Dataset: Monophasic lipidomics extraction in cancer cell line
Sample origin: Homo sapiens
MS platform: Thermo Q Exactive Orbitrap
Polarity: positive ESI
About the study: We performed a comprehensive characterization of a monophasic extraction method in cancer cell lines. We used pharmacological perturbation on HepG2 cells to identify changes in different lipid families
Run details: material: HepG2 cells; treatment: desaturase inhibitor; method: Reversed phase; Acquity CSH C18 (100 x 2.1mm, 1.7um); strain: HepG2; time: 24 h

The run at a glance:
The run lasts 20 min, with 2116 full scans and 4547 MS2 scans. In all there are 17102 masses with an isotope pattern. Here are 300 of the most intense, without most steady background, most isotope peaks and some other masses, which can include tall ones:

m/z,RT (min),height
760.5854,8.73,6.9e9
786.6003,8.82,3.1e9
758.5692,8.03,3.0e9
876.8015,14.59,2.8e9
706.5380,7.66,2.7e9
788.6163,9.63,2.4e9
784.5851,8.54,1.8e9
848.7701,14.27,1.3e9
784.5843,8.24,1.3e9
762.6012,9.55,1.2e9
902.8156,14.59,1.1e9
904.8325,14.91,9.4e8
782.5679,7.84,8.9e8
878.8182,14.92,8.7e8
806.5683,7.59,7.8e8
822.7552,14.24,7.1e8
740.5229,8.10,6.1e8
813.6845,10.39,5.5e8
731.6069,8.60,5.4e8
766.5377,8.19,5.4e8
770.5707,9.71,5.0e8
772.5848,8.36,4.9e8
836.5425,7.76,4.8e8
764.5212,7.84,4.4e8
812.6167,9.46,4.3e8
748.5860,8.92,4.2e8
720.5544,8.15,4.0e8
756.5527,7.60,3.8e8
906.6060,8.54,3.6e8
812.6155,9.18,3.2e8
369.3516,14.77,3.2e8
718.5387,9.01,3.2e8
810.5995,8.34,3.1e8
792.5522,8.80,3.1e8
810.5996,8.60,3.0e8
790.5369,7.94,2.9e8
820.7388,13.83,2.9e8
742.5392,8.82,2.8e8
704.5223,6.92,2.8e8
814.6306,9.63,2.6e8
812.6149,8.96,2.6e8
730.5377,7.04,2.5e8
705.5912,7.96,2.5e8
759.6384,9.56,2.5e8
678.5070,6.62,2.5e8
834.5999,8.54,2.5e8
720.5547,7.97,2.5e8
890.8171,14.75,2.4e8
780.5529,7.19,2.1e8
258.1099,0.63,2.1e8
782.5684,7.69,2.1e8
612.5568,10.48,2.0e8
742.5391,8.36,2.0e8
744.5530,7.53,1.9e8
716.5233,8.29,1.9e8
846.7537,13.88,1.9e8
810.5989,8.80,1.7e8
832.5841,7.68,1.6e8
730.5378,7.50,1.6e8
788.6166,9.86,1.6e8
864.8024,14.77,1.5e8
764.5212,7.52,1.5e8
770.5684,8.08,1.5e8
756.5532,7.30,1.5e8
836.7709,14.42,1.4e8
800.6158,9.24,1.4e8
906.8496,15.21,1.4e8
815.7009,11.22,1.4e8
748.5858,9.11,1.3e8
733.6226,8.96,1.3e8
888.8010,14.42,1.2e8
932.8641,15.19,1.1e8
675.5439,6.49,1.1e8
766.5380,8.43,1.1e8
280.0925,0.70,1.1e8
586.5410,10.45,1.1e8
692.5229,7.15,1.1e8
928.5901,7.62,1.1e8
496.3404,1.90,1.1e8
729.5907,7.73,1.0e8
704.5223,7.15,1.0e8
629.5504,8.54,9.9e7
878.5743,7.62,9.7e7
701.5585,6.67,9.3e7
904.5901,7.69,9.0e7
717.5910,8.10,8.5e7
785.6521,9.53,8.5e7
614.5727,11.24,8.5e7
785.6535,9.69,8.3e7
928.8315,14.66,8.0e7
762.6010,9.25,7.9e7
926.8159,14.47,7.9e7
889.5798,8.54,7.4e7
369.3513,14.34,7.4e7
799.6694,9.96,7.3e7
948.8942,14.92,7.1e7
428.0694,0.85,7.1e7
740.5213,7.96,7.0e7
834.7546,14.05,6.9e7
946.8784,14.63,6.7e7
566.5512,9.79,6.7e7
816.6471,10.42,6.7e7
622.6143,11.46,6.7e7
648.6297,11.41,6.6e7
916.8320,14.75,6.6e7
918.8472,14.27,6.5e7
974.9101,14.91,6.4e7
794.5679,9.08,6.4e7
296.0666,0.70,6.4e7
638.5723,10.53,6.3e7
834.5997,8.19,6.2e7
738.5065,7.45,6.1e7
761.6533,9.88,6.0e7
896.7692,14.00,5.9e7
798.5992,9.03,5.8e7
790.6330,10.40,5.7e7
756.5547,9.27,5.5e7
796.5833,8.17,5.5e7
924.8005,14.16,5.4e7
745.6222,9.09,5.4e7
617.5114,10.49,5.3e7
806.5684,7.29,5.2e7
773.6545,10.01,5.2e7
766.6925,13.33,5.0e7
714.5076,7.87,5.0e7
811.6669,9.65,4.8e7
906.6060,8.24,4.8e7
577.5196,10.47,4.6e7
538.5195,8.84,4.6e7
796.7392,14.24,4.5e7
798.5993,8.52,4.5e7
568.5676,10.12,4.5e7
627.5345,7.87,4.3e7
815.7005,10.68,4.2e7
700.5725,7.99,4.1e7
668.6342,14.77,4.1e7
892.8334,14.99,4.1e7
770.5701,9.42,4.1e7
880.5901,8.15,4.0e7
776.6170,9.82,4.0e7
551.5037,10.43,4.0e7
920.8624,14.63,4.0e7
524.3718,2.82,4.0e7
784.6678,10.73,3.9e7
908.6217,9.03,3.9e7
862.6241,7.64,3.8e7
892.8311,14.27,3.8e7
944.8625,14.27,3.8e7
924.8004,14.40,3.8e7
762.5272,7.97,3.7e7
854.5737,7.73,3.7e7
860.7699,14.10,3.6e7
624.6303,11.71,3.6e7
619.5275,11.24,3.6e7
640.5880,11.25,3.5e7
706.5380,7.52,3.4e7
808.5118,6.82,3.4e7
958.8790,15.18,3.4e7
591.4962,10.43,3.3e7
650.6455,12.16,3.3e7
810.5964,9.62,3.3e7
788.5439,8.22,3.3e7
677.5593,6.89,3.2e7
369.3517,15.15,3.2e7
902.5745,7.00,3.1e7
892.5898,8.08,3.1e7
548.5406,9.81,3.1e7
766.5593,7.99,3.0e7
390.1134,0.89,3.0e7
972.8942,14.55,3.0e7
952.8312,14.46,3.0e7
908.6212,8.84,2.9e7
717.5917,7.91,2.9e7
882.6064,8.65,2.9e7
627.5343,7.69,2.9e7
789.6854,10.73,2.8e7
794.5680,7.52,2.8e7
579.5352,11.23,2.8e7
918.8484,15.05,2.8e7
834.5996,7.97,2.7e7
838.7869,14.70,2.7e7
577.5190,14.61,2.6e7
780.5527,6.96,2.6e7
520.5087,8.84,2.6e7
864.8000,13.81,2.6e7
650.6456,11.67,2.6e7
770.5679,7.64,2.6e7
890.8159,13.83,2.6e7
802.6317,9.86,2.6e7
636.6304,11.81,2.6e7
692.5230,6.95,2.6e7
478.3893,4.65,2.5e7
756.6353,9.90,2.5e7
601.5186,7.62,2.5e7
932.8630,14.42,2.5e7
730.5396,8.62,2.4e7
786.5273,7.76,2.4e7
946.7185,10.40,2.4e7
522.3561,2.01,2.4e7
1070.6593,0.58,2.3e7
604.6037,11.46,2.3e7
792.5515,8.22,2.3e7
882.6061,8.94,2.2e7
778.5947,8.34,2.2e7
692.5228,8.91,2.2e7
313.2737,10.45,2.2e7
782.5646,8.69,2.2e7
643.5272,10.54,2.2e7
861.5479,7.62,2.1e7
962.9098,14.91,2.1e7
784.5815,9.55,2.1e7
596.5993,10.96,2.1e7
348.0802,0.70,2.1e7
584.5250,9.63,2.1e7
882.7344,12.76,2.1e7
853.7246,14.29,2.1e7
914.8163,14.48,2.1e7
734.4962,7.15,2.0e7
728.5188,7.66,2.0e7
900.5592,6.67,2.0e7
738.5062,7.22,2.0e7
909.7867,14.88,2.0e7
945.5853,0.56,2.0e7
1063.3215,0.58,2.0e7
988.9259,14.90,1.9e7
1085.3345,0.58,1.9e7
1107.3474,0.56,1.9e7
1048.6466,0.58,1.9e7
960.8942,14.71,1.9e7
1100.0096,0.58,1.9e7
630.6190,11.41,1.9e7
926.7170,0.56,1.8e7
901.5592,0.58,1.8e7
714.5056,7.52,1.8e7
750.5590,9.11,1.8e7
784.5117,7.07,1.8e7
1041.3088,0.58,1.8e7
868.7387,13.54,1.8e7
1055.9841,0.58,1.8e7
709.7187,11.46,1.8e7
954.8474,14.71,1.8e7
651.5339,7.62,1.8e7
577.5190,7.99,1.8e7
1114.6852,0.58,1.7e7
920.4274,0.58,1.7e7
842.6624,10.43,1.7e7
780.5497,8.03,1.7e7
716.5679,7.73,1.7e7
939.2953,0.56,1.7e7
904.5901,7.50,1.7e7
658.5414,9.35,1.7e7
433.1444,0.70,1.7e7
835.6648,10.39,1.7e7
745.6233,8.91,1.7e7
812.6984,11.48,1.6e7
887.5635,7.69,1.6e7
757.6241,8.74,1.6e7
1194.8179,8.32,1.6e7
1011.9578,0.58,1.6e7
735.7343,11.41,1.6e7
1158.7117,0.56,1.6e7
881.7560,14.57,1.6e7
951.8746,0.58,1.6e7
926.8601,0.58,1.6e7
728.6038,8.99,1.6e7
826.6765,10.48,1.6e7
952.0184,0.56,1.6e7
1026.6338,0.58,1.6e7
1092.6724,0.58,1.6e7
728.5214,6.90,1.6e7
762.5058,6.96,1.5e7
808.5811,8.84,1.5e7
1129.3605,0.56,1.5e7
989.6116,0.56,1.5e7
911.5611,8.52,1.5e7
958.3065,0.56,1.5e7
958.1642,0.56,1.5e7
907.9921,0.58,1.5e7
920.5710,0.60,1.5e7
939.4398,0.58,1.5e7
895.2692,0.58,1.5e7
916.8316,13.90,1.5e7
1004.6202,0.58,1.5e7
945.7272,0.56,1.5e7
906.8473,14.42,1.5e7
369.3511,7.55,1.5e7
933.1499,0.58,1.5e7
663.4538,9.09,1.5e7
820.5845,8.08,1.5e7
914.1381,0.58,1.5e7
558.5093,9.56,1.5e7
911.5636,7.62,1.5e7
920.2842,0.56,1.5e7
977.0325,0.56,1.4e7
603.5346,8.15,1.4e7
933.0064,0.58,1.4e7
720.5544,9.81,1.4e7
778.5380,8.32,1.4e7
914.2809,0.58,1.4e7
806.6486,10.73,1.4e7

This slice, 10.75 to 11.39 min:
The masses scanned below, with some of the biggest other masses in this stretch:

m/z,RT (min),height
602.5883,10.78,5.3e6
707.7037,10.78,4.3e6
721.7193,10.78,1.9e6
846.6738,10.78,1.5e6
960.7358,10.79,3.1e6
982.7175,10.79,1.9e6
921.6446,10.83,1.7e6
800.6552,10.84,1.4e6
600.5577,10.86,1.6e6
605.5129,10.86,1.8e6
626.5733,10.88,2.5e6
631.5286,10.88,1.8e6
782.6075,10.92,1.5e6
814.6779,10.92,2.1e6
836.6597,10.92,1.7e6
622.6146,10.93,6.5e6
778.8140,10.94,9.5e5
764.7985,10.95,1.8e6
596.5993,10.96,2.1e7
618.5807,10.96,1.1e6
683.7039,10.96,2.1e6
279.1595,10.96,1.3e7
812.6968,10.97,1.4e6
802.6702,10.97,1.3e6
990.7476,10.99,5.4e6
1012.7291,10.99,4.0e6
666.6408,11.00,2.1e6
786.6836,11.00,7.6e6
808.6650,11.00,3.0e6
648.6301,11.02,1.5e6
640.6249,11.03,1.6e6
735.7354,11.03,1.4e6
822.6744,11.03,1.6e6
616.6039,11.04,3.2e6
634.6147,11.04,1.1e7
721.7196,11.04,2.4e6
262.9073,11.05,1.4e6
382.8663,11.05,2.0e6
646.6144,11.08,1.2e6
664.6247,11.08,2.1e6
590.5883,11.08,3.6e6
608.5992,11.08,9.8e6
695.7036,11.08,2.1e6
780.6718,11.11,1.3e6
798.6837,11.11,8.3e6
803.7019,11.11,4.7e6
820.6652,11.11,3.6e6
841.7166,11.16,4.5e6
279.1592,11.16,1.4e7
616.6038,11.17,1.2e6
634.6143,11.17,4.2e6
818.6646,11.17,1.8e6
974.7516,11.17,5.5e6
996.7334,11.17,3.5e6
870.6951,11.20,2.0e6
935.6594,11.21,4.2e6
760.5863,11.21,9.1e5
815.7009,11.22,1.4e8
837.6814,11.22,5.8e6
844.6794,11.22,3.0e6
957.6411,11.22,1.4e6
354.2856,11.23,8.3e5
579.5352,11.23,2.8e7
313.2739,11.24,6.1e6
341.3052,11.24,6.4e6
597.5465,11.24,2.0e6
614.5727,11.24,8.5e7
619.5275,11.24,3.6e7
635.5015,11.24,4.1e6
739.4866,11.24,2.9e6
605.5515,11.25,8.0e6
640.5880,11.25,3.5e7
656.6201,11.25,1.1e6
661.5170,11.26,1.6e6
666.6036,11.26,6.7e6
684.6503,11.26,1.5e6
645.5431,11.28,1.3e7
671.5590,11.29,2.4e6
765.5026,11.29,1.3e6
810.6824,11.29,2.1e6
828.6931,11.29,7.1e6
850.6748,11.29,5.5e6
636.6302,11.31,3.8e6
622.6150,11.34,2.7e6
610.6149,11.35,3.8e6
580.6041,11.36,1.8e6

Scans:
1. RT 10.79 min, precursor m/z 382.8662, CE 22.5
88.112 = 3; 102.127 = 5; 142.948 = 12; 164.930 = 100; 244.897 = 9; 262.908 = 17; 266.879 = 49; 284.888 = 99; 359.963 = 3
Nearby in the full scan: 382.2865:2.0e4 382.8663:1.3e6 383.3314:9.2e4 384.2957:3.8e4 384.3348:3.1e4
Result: Reads as inorganic or metal-containing ion. Confidence 0.80.

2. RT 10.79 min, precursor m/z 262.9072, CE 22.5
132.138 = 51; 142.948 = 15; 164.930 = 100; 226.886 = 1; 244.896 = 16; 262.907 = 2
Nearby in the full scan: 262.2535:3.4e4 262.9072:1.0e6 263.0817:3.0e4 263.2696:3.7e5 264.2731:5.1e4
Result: Reads as inorganic or metal-containing ion. Confidence 0.80.

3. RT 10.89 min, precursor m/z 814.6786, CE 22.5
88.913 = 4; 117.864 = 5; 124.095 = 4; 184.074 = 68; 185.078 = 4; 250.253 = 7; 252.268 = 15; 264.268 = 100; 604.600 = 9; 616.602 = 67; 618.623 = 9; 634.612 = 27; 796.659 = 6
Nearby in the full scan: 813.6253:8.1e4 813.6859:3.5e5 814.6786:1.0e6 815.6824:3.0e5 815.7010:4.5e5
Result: HexCer 41:1;O3, C47H91NO9, [M+H]+ (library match). (hexosylceramide).
Annotated peaks:
- 604.600 = C40H78NO2+
- 264.268 = C18H34N+
- 252.268 = C17H34N+

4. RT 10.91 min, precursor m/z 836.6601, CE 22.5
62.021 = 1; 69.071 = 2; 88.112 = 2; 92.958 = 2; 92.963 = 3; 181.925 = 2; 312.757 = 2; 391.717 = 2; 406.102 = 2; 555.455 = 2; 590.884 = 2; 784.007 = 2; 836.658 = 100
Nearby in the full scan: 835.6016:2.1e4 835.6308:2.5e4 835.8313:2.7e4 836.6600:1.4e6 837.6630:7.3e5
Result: Comes out with scan 3, and together they fit one molecule, C47H91NO9, as [M+H]+ there and [M+Na]+ here. So this ion is probably C47H91NNaO9+.

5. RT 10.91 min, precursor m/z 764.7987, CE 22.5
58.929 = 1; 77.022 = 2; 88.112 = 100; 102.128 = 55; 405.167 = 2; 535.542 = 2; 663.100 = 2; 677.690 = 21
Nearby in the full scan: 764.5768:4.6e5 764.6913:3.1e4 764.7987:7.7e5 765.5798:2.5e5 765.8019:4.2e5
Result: Low-mass fragments fit 102.128 C6H16N+, 88.112 C5H14N+. No confident formula. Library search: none.

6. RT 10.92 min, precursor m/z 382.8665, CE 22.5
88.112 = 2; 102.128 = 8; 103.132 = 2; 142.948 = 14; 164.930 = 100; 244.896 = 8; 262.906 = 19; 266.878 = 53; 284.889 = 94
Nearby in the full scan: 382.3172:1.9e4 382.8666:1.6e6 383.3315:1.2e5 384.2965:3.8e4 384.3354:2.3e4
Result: Reads as inorganic or metal-containing ion. Confidence 0.80.

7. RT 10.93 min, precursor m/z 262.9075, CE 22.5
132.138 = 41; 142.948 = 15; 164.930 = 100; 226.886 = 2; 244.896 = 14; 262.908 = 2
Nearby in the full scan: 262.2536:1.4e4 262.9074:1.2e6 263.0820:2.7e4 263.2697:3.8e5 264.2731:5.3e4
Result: Reads as inorganic or metal-containing ion. Confidence 0.80.

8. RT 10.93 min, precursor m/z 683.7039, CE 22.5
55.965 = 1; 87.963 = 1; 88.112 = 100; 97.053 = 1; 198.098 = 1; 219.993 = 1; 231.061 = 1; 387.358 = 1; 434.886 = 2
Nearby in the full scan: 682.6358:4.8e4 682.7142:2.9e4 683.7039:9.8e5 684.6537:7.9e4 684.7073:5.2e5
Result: Low-mass fragments fit 88.112 C5H14N+. Candidate ion formulas, none certain: C43H91N2O3+ 0.68. The first would be C43H90N2O3 as [M+H]+. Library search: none.

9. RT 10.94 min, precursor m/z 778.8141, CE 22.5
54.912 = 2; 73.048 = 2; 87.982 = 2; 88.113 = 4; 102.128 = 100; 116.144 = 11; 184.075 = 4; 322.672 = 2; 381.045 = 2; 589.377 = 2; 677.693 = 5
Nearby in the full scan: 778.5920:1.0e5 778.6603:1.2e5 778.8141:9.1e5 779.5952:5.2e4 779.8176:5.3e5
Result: Low-mass fragments fit 116.144 C7H18N+, 102.128 C6H16N+. No confident formula. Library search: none.

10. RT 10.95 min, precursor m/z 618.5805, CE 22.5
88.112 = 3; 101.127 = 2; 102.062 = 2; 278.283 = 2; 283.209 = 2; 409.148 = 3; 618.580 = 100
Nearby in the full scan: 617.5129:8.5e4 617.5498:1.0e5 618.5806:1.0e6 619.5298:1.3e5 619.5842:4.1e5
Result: The ion is C38H77NNaO3+. Another ion of the same compound would help confirm this.

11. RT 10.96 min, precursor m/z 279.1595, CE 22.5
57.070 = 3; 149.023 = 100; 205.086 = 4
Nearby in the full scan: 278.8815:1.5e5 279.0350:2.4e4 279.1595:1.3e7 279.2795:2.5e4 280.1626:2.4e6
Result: Ion C16H23O4+, likely [M+H]+ of C16H22O4; structure open. Confidence 0.73.
Possible structures for C16H22O4 [M+H]+ (probability):
- Dibutyl phthalate, CCCCOC(=O)c1ccccc1C(=O)OCCCC (44%)
- Diisobutyl phthalate, CC(C)COC(=O)c1ccccc1C(=O)OCC(C)C (7%)
- Butyl isobutyl phthalate, CCCCOC(=O)c1ccccc1C(=O)OCC(C)C (6%)
- Octyl hydrogen phthalate, CCCCCCCCOC(=O)c1ccccc1C(=O)O (5%)
- something else (38%)
Annotated peaks:
- 149.023 = C8H5O3+

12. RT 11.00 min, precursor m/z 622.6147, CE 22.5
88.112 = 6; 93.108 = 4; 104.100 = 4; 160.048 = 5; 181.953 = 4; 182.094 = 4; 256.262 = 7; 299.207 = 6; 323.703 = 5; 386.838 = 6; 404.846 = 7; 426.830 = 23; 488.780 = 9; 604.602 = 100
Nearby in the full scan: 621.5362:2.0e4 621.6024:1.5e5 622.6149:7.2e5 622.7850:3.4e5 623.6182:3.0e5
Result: Ion C40H80NO3+, likely [M+H]+ of C40H79NO3; structure open. A better scan would help confirm this. Confidence 0.93.
Annotated peaks:
- 604.602 = C40H78NO2+ (loss of H2O)
- 88.112 = C5H14N+

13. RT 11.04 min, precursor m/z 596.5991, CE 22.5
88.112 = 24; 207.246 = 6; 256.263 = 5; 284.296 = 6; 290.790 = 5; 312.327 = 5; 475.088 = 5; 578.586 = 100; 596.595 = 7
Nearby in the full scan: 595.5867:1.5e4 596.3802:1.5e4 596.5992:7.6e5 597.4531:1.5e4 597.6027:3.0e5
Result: Likely the lipid Cer 38:0;O2 (C38H77NO3, [M+H]+). Confidence 0.72.
Annotated peaks:
- 596.595 = C38H78NO3+ (precursor)
- 578.586 = C38H76NO2+ (loss of H2O)
- 312.327 = C20H42NO+
- 284.296 = C18H38NO+
- 256.263 = C16H34NO+
- 88.112 = C5H14N+

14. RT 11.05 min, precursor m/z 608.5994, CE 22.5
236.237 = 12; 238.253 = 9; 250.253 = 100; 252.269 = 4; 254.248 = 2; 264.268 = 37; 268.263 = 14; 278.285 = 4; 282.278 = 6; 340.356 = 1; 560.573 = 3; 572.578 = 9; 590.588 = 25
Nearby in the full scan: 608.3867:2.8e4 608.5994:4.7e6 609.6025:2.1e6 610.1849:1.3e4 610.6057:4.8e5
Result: Level 3: Cer 39:1;O2 | C39H77NO3 | [M+H]+. Only the total of carbons and double bonds is known.
Annotated peaks:
- 590.588 = C39H76NO2+ (loss of H2O)
- 572.578 = C39H74NO+ (loss of 2 H2O)
- 282.278 = C18H36NO+
- 268.263 = C17H34NO+
- 264.268 = C18H34N+
- 250.253 = C17H32N+
- 238.253 = C16H32N+
- 236.237 = C16H30N+

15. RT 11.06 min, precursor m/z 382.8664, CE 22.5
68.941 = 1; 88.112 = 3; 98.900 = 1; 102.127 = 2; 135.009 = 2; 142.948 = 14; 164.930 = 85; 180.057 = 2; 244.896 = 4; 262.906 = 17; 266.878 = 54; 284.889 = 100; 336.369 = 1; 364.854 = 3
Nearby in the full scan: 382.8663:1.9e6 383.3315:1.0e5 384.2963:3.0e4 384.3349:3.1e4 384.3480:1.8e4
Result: Reads as inorganic or metal-containing ion. Confidence 0.80.

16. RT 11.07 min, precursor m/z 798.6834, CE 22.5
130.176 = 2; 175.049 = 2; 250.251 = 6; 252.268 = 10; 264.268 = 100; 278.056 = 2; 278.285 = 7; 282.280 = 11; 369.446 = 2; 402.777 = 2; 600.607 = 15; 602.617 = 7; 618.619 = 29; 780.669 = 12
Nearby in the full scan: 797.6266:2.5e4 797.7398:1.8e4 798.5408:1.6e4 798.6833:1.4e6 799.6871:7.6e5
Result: Level 3: HexCer 18:1;O2/23:0 | C47H91NO8 | [M+H]+.
Annotated peaks:
- 780.669 = C47H90NO7+ (loss of H2O)
- 618.619 = C41H80NO2+
- 600.607 = C41H78NO+
- 282.280 = C18H36NO+
- 278.285 = C19H36N+
- 264.268 = C18H34N+
- 252.268 = C17H34N+

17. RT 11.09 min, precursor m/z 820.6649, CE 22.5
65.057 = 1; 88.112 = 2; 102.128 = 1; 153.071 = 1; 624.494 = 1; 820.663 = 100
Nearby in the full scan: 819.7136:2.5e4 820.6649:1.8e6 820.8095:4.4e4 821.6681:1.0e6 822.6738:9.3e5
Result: Elutes with scan 16, and the two masses fit one molecule, C47H91NO8, as [M+H]+ there and [M+Na]+ here. Lipid HexCer 41:1;O2 (C47H91NO8, [M+Na]+); chains and positions are not fixed. Another ion of the same compound would help confirm this. Confidence 0.91.
Annotated peaks:
- 820.663 = C47H91NNaO8+ (precursor)
- 153.071 = C12H9+
- 102.128 = C6H16N+
- 88.112 = C5H14N+

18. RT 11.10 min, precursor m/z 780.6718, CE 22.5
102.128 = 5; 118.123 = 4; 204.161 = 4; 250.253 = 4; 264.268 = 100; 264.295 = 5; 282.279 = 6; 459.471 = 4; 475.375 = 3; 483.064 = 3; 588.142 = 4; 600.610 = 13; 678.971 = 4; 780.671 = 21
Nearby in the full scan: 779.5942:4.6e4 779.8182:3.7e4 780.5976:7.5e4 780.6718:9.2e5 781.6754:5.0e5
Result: Elutes with scan 16, and together they fit one molecule, C47H91NO8, as [M+H]+ there and [M+H-H2O]+ here. That would make the ion C47H90NO7+.
Annotated peaks:
- 780.671 = C47H90NO7+ (precursor)
- 600.610 = C41H78NO+
- 282.279 = C18H36NO+
- 264.268 = C18H34N+
- 102.128 = C6H16N+

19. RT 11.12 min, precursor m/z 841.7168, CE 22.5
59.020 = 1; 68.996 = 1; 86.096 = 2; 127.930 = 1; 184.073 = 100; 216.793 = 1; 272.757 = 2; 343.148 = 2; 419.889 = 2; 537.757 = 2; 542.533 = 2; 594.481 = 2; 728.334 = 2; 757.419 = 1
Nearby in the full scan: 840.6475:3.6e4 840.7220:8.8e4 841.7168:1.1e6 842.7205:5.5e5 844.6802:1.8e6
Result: Level 3: SM 44:2;O2 | C49H97N2O6P | [M+H]+. Sum composition; the individual chains are not resolved.
Annotated peaks:
- 184.073 = C5H15NO4P+

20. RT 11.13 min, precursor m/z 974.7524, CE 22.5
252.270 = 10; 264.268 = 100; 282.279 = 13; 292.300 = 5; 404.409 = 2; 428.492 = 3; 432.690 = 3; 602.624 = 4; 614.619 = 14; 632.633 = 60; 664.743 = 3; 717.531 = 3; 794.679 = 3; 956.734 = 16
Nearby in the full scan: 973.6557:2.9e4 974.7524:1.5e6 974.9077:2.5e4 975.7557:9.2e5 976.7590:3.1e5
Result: Ion C54H104NO13+, likely [M+H]+ of C54H103NO13; structure open. Confidence 0.99. Likely class: Sphingolipids.
Annotated peaks:
- 956.734 = C54H102NO12+ (loss of H2O)
- 632.633 = C42H82NO2+
- 292.300 = C20H38N+
- 282.279 = C18H36NO+
- 264.268 = C18H34N+
- 252.270 = C17H34N+

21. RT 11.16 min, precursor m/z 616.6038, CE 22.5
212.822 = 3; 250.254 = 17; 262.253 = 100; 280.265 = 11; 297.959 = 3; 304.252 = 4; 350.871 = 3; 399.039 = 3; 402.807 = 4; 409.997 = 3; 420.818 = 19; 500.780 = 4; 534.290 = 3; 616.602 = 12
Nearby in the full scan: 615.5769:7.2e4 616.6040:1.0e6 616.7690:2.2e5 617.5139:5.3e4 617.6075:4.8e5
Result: Ion C41H78NO2+, likely [M+H-H2O]+ of C41H79NO3; structure open. A better scan would help confirm this. Confidence 0.87.
Annotated peaks:
- 616.602 = C41H78NO2+ (precursor)
- 280.265 = C18H34NO+
- 262.253 = C18H32N+
- 250.254 = C17H32N+

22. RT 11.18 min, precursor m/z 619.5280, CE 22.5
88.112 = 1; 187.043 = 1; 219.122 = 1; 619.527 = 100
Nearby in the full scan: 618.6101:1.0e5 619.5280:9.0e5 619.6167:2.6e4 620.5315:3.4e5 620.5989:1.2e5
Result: The ion is C37H72NaO5+. Another ion of the same compound would help confirm this.

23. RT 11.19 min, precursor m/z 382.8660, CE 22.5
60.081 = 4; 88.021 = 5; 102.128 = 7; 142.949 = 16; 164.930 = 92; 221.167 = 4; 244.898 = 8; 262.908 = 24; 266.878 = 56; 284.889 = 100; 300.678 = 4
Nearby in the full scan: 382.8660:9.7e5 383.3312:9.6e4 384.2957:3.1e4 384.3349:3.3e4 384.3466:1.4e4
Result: Reads as inorganic or metal-containing ion. Confidence 0.80.

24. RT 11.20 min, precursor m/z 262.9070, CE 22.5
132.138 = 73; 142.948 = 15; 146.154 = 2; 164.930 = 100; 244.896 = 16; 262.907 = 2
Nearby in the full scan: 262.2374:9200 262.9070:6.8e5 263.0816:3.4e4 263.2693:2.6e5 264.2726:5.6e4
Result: Reads as inorganic or metal-containing ion. Confidence 0.80.

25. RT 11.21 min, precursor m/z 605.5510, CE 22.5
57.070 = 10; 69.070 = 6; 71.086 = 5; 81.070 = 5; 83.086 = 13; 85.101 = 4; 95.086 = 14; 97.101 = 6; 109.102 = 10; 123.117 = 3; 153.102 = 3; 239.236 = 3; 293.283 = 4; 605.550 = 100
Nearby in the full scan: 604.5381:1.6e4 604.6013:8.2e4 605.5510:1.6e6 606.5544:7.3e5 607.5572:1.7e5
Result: The ion is C39H73O4+. Confidence 0.97. Likely class: Glycerolipids. A better scan would help confirm this.
Annotated peaks:
- 605.550 = C39H73O4+ (precursor)
- 293.283 = C20H37O+
- 239.236 = C16H31O+
- 123.117 = C9H15+
- 109.102 = C8H13+
- 97.101 = C7H13+
- 95.086 = C7H11+
- 85.101 = C6H13+
- 83.086 = C6H11+
- 81.070 = C6H9+
- 71.086 = C5H11+
- 69.070 = C5H9+
- 57.070 = C4H9+

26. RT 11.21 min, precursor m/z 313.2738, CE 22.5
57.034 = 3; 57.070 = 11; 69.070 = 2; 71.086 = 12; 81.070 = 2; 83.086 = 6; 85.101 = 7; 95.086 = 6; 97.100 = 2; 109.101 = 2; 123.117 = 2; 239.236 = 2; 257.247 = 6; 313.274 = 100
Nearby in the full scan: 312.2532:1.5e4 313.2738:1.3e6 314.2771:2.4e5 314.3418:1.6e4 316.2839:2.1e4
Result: The ion is C19H37O3+. Confidence 1.00. Likely class: Glycerolipids.
Annotated peaks:
- 313.274 = C19H37O3+ (precursor)
- 257.247 = C16H33O2+ (loss of C3H4O)
- 239.236 = C16H31O+ (loss of C3H6O2)
- 123.117 = C9H15+
- 109.101 = C8H13+
- 97.100 = C7H13+
- 95.086 = C7H11+
- 85.101 = C6H13+
- 83.086 = C6H11+
- 81.070 = C6H9+
- 71.086 = C5H11+
- 69.070 = C5H9+
- 57.070 = C4H9+
- 57.034 = C3H5O+

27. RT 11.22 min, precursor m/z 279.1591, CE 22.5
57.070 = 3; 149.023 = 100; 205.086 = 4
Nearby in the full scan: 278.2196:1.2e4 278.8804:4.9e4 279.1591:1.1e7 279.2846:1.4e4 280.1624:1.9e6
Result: Ion C16H23O4+, likely [M+H]+ of C16H22O4; structure open. Confidence 0.72. Likely class: Benzene and substituted derivatives.
Possible structures for C16H22O4 [M+H]+ (probability):
- Dibutyl phthalate, CCCCOC(=O)c1ccccc1C(=O)OCCCC (44%)
- Diisobutyl phthalate, CC(C)COC(=O)c1ccccc1C(=O)OCC(C)C (7%)
- Butyl isobutyl phthalate, CCCCOC(=O)c1ccccc1C(=O)OCC(C)C (6%)
- Octyl hydrogen phthalate, CCCCCCCCOC(=O)c1ccccc1C(=O)O (5%)
- something else (38%)
Annotated peaks:
- 149.023 = C8H5O3+

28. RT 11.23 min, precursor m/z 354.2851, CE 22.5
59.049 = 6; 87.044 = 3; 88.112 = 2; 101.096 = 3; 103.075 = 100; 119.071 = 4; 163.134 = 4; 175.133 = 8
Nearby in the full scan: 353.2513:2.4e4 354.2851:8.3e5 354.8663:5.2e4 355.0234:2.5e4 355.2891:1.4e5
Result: Ion C17H40NO6+, likely [M+NH4]+ of C17H36O6; structure open. Confidence 0.93. Likely class: Organooxygen compounds.
Possible structures for C17H36O6 [M+NH4]+ (probability):
- CCCCOCCOCCOCOCCOCCOCCCC (24%)
- something else (76%)
Annotated peaks:
- 175.133 = C9H19O3+
- 103.075 = C5H11O2+
- 59.049 = C3H7O+

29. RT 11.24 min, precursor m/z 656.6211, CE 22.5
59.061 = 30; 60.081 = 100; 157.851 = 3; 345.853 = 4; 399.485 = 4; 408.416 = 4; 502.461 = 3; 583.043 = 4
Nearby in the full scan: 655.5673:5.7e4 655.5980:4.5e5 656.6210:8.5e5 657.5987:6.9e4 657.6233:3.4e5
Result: Low-mass fragments fit 60.081 C3H10N+, 59.061 C2H7N2+. No confident formula. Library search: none.

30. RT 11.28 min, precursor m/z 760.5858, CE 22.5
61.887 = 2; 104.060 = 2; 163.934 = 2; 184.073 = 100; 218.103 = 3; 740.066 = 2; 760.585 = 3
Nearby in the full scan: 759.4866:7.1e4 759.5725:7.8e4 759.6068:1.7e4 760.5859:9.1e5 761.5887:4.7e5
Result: [M+H]+ of PC 34:1, C42H82NO8P (rule-based lipid annotation).
Annotated peaks:
- 760.585 = C42H83NO8P+ (precursor)
- 184.073 = C5H15NO4P+

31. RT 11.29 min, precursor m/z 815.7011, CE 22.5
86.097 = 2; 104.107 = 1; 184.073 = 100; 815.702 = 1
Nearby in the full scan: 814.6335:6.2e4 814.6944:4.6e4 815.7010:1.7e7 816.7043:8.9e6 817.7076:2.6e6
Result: Likely the lipid SM 42:1;O2 (C47H95N2O6P, [M+H]+). Confidence 0.85.
Annotated peaks:
- 815.702 = C47H96N2O6P+ (precursor)
- 184.073 = C5H15NO4P+

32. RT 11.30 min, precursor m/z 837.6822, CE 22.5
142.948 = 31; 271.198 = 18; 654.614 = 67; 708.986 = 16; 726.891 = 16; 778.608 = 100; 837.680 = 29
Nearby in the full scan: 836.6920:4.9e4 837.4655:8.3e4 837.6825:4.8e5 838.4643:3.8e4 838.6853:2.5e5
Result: Elutes with scan 31, and together they fit one molecule, C47H95N2O6P, as [M+H]+ there and [M+Na]+ here. That would make the ion C47H95N2NaO6P+.
Annotated peaks:
- 837.680 = C47H95N2NaO6P+ (precursor)
- 778.608 = C44H86NNaO6P+ (loss of C3H9N)
- 271.198 = C12H28N2NaO3+

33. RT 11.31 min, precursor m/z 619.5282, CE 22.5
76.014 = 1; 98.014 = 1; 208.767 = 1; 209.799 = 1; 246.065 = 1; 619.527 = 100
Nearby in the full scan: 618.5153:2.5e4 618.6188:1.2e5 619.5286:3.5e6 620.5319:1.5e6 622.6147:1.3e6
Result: The ion is C37H72NaO5+. Another ion of the same compound would help confirm this.

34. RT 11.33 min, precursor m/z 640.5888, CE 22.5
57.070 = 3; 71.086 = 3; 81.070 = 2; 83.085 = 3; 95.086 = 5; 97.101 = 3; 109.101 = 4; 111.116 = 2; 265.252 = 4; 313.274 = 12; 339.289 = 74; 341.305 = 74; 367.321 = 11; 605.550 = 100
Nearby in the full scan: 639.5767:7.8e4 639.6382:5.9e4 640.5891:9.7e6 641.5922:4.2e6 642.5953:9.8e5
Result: Level 3: DG 18:0_18:1 | C39H74O5 | [M+NH4]+. Double-bond positions are not determined.
Annotated peaks:
- 605.550 = C39H73O4+ (loss of H2O + NH3)
- 367.321 = C23H43O3+
- 341.305 = C21H41O3+
- 339.289 = C21H39O3+
- 313.274 = C19H37O3+
- 95.086 = C7H11+

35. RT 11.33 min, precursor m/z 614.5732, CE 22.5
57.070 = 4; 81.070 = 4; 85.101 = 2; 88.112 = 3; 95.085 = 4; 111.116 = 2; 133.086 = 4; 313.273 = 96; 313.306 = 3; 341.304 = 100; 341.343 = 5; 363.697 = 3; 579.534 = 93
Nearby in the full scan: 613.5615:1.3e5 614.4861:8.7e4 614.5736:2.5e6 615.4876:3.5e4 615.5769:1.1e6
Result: Elutes with scan 22, and together they fit one molecule, C37H72O5, as [M+Na]+ there and [M+NH4]+ here. [M+NH4]+ of DG 16:0_18:0, C37H72O5 (rule-based lipid annotation). Branching and the place of the chain on the backbone are not determined.
Annotated peaks:
- 579.534 = C37H71O4+ (loss of H2O + NH3)
- 341.343 = C22H45O2+
- 341.304 = C21H41O3+
- 313.273 = C19H37O3+
- 95.085 = C7H11+
- 57.070 = C4H9+

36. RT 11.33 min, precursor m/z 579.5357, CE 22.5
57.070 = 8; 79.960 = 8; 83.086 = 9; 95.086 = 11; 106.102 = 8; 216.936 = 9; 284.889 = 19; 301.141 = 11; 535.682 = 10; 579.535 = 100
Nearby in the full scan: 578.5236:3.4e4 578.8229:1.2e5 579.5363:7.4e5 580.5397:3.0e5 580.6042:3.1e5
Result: Elutes with scan 35, and together they fit one molecule, C37H72O5, as [M+NH4]+ there and [M+H-H2O]+ here. The ion is then C37H71O4+.

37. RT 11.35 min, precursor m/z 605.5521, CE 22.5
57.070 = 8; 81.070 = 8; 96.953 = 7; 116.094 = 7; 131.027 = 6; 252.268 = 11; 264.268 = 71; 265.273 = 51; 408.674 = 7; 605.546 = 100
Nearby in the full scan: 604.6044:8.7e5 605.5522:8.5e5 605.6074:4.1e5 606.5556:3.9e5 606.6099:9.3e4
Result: Appears at about the same time as scan 34, and the two masses fit one molecule, C39H74O5, as [M+NH4]+ there and [M+H-H2O]+ here. From this scan alone: Low-mass fragments fit 81.070 C6H9+, 57.070 C4H9+. No confident formula. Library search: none.

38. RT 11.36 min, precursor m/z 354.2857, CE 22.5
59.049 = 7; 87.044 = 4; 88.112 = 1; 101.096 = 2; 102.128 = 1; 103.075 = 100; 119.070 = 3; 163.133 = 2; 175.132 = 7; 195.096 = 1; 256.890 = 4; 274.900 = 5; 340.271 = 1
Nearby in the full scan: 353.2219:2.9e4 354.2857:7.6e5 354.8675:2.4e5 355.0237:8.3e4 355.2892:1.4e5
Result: Ion C17H40NO6+, likely [M+NH4]+ of C17H36O6; structure open. Confidence 0.93. Likely class: Organooxygen compounds.
Possible structures for C17H36O6 [M+NH4]+ (probability):
- CCCCOCCOCCOCOCCOCCOCCCC (24%)
- something else (76%)
Annotated peaks:
- 175.132 = C9H19O3+
- 103.075 = C5H11O2+
- 87.044 = C4H7O2+
- 59.049 = C3H7O+

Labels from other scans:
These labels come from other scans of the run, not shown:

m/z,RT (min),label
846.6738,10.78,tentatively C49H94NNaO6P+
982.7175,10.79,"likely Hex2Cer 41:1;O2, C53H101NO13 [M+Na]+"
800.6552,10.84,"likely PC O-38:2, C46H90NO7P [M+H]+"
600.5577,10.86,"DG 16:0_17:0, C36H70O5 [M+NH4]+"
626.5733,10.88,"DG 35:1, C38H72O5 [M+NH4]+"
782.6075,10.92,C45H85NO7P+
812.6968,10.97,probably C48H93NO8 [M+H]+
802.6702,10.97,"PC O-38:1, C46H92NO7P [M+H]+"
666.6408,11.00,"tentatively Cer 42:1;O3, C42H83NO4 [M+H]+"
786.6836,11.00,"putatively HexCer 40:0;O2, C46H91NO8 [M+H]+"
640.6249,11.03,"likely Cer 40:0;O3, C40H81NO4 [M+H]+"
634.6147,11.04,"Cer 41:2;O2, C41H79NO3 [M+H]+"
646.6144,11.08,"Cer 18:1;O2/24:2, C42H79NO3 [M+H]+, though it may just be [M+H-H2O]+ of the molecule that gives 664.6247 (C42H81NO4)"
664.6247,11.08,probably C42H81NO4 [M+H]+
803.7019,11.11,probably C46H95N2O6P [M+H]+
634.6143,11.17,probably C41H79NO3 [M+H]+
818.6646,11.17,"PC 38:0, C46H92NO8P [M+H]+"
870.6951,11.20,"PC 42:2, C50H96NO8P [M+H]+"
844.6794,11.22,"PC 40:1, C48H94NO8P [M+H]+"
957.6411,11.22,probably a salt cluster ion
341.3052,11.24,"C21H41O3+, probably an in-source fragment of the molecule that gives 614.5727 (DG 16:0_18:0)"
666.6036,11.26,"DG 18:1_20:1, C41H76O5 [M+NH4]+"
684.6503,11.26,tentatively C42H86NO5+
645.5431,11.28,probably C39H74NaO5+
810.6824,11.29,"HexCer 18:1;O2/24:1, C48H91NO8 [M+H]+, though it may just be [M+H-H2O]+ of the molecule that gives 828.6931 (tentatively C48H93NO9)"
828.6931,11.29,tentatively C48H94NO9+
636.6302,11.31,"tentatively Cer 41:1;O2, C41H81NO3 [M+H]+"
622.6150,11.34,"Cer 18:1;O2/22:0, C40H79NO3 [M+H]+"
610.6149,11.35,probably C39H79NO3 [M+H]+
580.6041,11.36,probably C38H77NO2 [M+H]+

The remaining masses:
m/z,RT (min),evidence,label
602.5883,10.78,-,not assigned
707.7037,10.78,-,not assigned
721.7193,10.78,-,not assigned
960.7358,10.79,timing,probably [M+H]+ of the molecule that gives 982.7175 (likely Hex2Cer 41:1;O2)
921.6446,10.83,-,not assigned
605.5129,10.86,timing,probably [M+Na]+ of the molecule that gives 600.5577 (DG 16:0_17:0)
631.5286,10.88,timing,probably [M+Na]+ of the molecule that gives 626.5733 (DG 35:1)
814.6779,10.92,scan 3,"putatively HexCer 41:1;O3, C47H91NO9 [M+H]+"
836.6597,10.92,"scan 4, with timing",probably [M+Na]+ of the molecule that gives 814.6779 (putatively HexCer 41:1;O3)
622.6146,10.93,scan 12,probably C40H79NO3 [M+H]+
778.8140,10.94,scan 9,not assigned
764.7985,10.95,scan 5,not assigned
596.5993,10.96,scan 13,"likely Cer 38:0;O2, C38H77NO3 [M+H]+"
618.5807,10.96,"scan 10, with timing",probably [M+Na]+ of the molecule that gives 596.5993 (likely Cer 38:0;O2)
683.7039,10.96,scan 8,not assigned
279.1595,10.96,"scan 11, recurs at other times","probably C16H22O4 [M+H]+ (perhaps background, or a peak's tail)"
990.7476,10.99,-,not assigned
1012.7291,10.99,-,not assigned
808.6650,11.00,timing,probably [M+Na]+ of the molecule that gives 786.6836 (putatively HexCer 40:0;O2)
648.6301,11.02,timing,probably [M+H-H2O]+ of the molecule that gives 666.6408 (tentatively Cer 42:1;O3)
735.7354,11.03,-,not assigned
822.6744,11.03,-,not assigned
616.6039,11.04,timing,probably [M+H-H2O]+ of the molecule that gives 634.6147 (Cer 41:2;O2)
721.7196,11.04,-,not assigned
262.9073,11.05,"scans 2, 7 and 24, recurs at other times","probably an inorganic or metal-containing ion (perhaps background, or a peak's tail)"
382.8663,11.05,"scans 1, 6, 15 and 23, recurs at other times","probably an inorganic or metal-containing ion (perhaps background, or a peak's tail)"
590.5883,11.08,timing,probably [M+H-H2O]+ of the molecule that gives 608.5992 (Cer 39:1;O2)
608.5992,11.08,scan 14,"Cer 39:1;O2, C39H77NO3 [M+H]+"
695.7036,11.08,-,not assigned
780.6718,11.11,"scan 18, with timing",probably [M+H-H2O]+ of the molecule that gives 798.6837 (HexCer 18:1;O2/23:0)
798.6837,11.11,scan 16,"HexCer 18:1;O2/23:0, C47H91NO8 [M+H]+"
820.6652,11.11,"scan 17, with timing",probably [M+Na]+ of the molecule that gives 798.6837 (HexCer 18:1;O2/23:0)
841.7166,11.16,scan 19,"SM 44:2;O2, C49H97N2O6P [M+H]+"
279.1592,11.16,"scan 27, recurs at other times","probably C16H22O4 [M+H]+ (perhaps background, or a peak's tail)"
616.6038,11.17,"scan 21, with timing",probably [M+H-H2O]+ of the molecule that gives 634.6143 (C41H79NO3)
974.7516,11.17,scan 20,probably C54H103NO13 [M+H]+
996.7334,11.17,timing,probably [M+Na]+ of the molecule that gives 974.7516 (C54H103NO13)
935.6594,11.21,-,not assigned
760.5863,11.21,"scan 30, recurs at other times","PC 34:1, C42H82NO8P [M+H]+ (perhaps background, or a peak's tail)"
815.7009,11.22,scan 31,"likely SM 42:1;O2, C47H95N2O6P [M+H]+"
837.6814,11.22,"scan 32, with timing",probably [M+Na]+ of the molecule that gives 815.7009 (likely SM 42:1;O2)
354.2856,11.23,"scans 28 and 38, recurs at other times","probably C17H36O6 [M+NH4]+ (perhaps background, or a peak's tail)"
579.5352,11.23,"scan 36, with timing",probably [M+H-H2O]+ of the molecule that gives 614.5727 (DG 16:0_18:0)
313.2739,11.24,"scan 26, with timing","C19H37O3+, probably an in-source fragment of the molecule that gives 614.5727 (DG 16:0_18:0)"
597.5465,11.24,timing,probably [M+H]+ of the molecule that gives 614.5727 (DG 16:0_18:0)
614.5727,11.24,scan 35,"DG 16:0_18:0, C37H72O5 [M+NH4]+"
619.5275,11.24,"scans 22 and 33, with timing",probably [M+Na]+ of the molecule that gives 614.5727 (DG 16:0_18:0)
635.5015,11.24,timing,probably [M+K]+ of the molecule that gives 614.5727 (DG 16:0_18:0)
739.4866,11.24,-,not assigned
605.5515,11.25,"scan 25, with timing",probably [M+H-H2O]+ of the molecule that gives 640.5880 (DG 18:0_18:1)
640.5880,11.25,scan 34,"DG 18:0_18:1, C39H74O5 [M+NH4]+"
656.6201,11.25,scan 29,not assigned
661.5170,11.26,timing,probably [M+K]+ of the molecule that gives 640.5880 (DG 18:0_18:1)
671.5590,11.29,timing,probably [M+Na]+ of the molecule that gives 666.6036 (DG 18:1_20:1)
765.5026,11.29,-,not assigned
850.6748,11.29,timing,probably [M+Na]+ of the molecule that gives 828.6931 (tentatively C48H93NO9)

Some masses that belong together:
- At 10.79 min, 2 masses probably come from one molecule, likely Hex2Cer 41:1;O2 (C53H101NO13): 982.7175 [M+Na]+ and 960.7358 [M+H]+.
- At 10.86 min, 2 masses probably come from one molecule, DG 16:0_17:0 (C36H70O5): 600.5577 [M+NH4]+ and 605.5129 [M+Na]+.
- At 10.88 min, 2 masses probably come from one molecule, DG 35:1 (C38H72O5): 626.5733 [M+NH4]+ and 631.5286 [M+Na]+.
- At 10.92 min, 2 masses probably come from one molecule, putatively HexCer 41:1;O3 (C47H91NO9): 814.6779 [M+H]+ and 836.6597 [M+Na]+.
- At 10.96 min, 2 masses probably come from one molecule, likely Cer 38:0;O2 (C38H77NO3): 596.5993 [M+H]+ and 618.5807 [M+Na]+.
- At 11.00 min, 2 masses probably come from one molecule, putatively HexCer 40:0;O2 (C46H91NO8): 786.6836 [M+H]+ and 808.6650 [M+Na]+.
- At 11.00 min, 2 masses probably come from one molecule, tentatively Cer 42:1;O3 (C42H83NO4): 666.6408 [M+H]+ and 648.6301 [M+H-H2O]+.
- At 11.04 min, 2 masses probably come from one molecule, Cer 41:2;O2 (C41H79NO3): 634.6147 [M+H]+ and 616.6039 [M+H-H2O]+.
- At 11.08 min, 2 masses probably come from one molecule, Cer 39:1;O2 (C39H77NO3): 608.5992 [M+H]+ and 590.5883 [M+H-H2O]+.
- At 11.11 min, 3 masses probably come from one molecule, HexCer 18:1;O2/23:0 (C47H91NO8): 798.6837 [M+H]+, 820.6652 [M+Na]+ and 780.6718 [M+H-H2O]+.
- At 11.17 min, 2 masses probably come from one molecule, C54H103NO13: 974.7516 [M+H]+ and 996.7334 [M+Na]+.
- At 11.17 min, 2 masses probably come from one molecule, C41H79NO3: 634.6143 [M+H]+ and 616.6038 [M+H-H2O]+.
- At 11.22 min, 2 masses probably come from one molecule, likely SM 42:1;O2 (C47H95N2O6P): 815.7009 [M+H]+ and 837.6814 [M+Na]+.
- At 11.24 min, 7 masses probably come from one molecule, DG 16:0_18:0 (C37H72O5): 614.5727 [M+NH4]+, 597.5465 [M+H]+, 619.5275 [M+Na]+, 635.5015 [M+K]+, 579.5352 [M+H-H2O]+, 313.2739 fragment and 341.3052 fragment.
- At 11.25 min, 3 masses probably come from one molecule, DG 18:0_18:1 (C39H74O5): 640.5880 [M+NH4]+, 661.5170 [M+K]+ and 605.5515 [M+H-H2O]+.
- At 11.26 min, 2 masses probably come from one molecule, DG 18:1_20:1 (C41H76O5): 666.6036 [M+NH4]+ and 671.5590 [M+Na]+.
- At 11.29 min, 2 masses probably come from one molecule, C48H93NO9: 828.6931 [M+H]+ and 850.6748 [M+Na]+.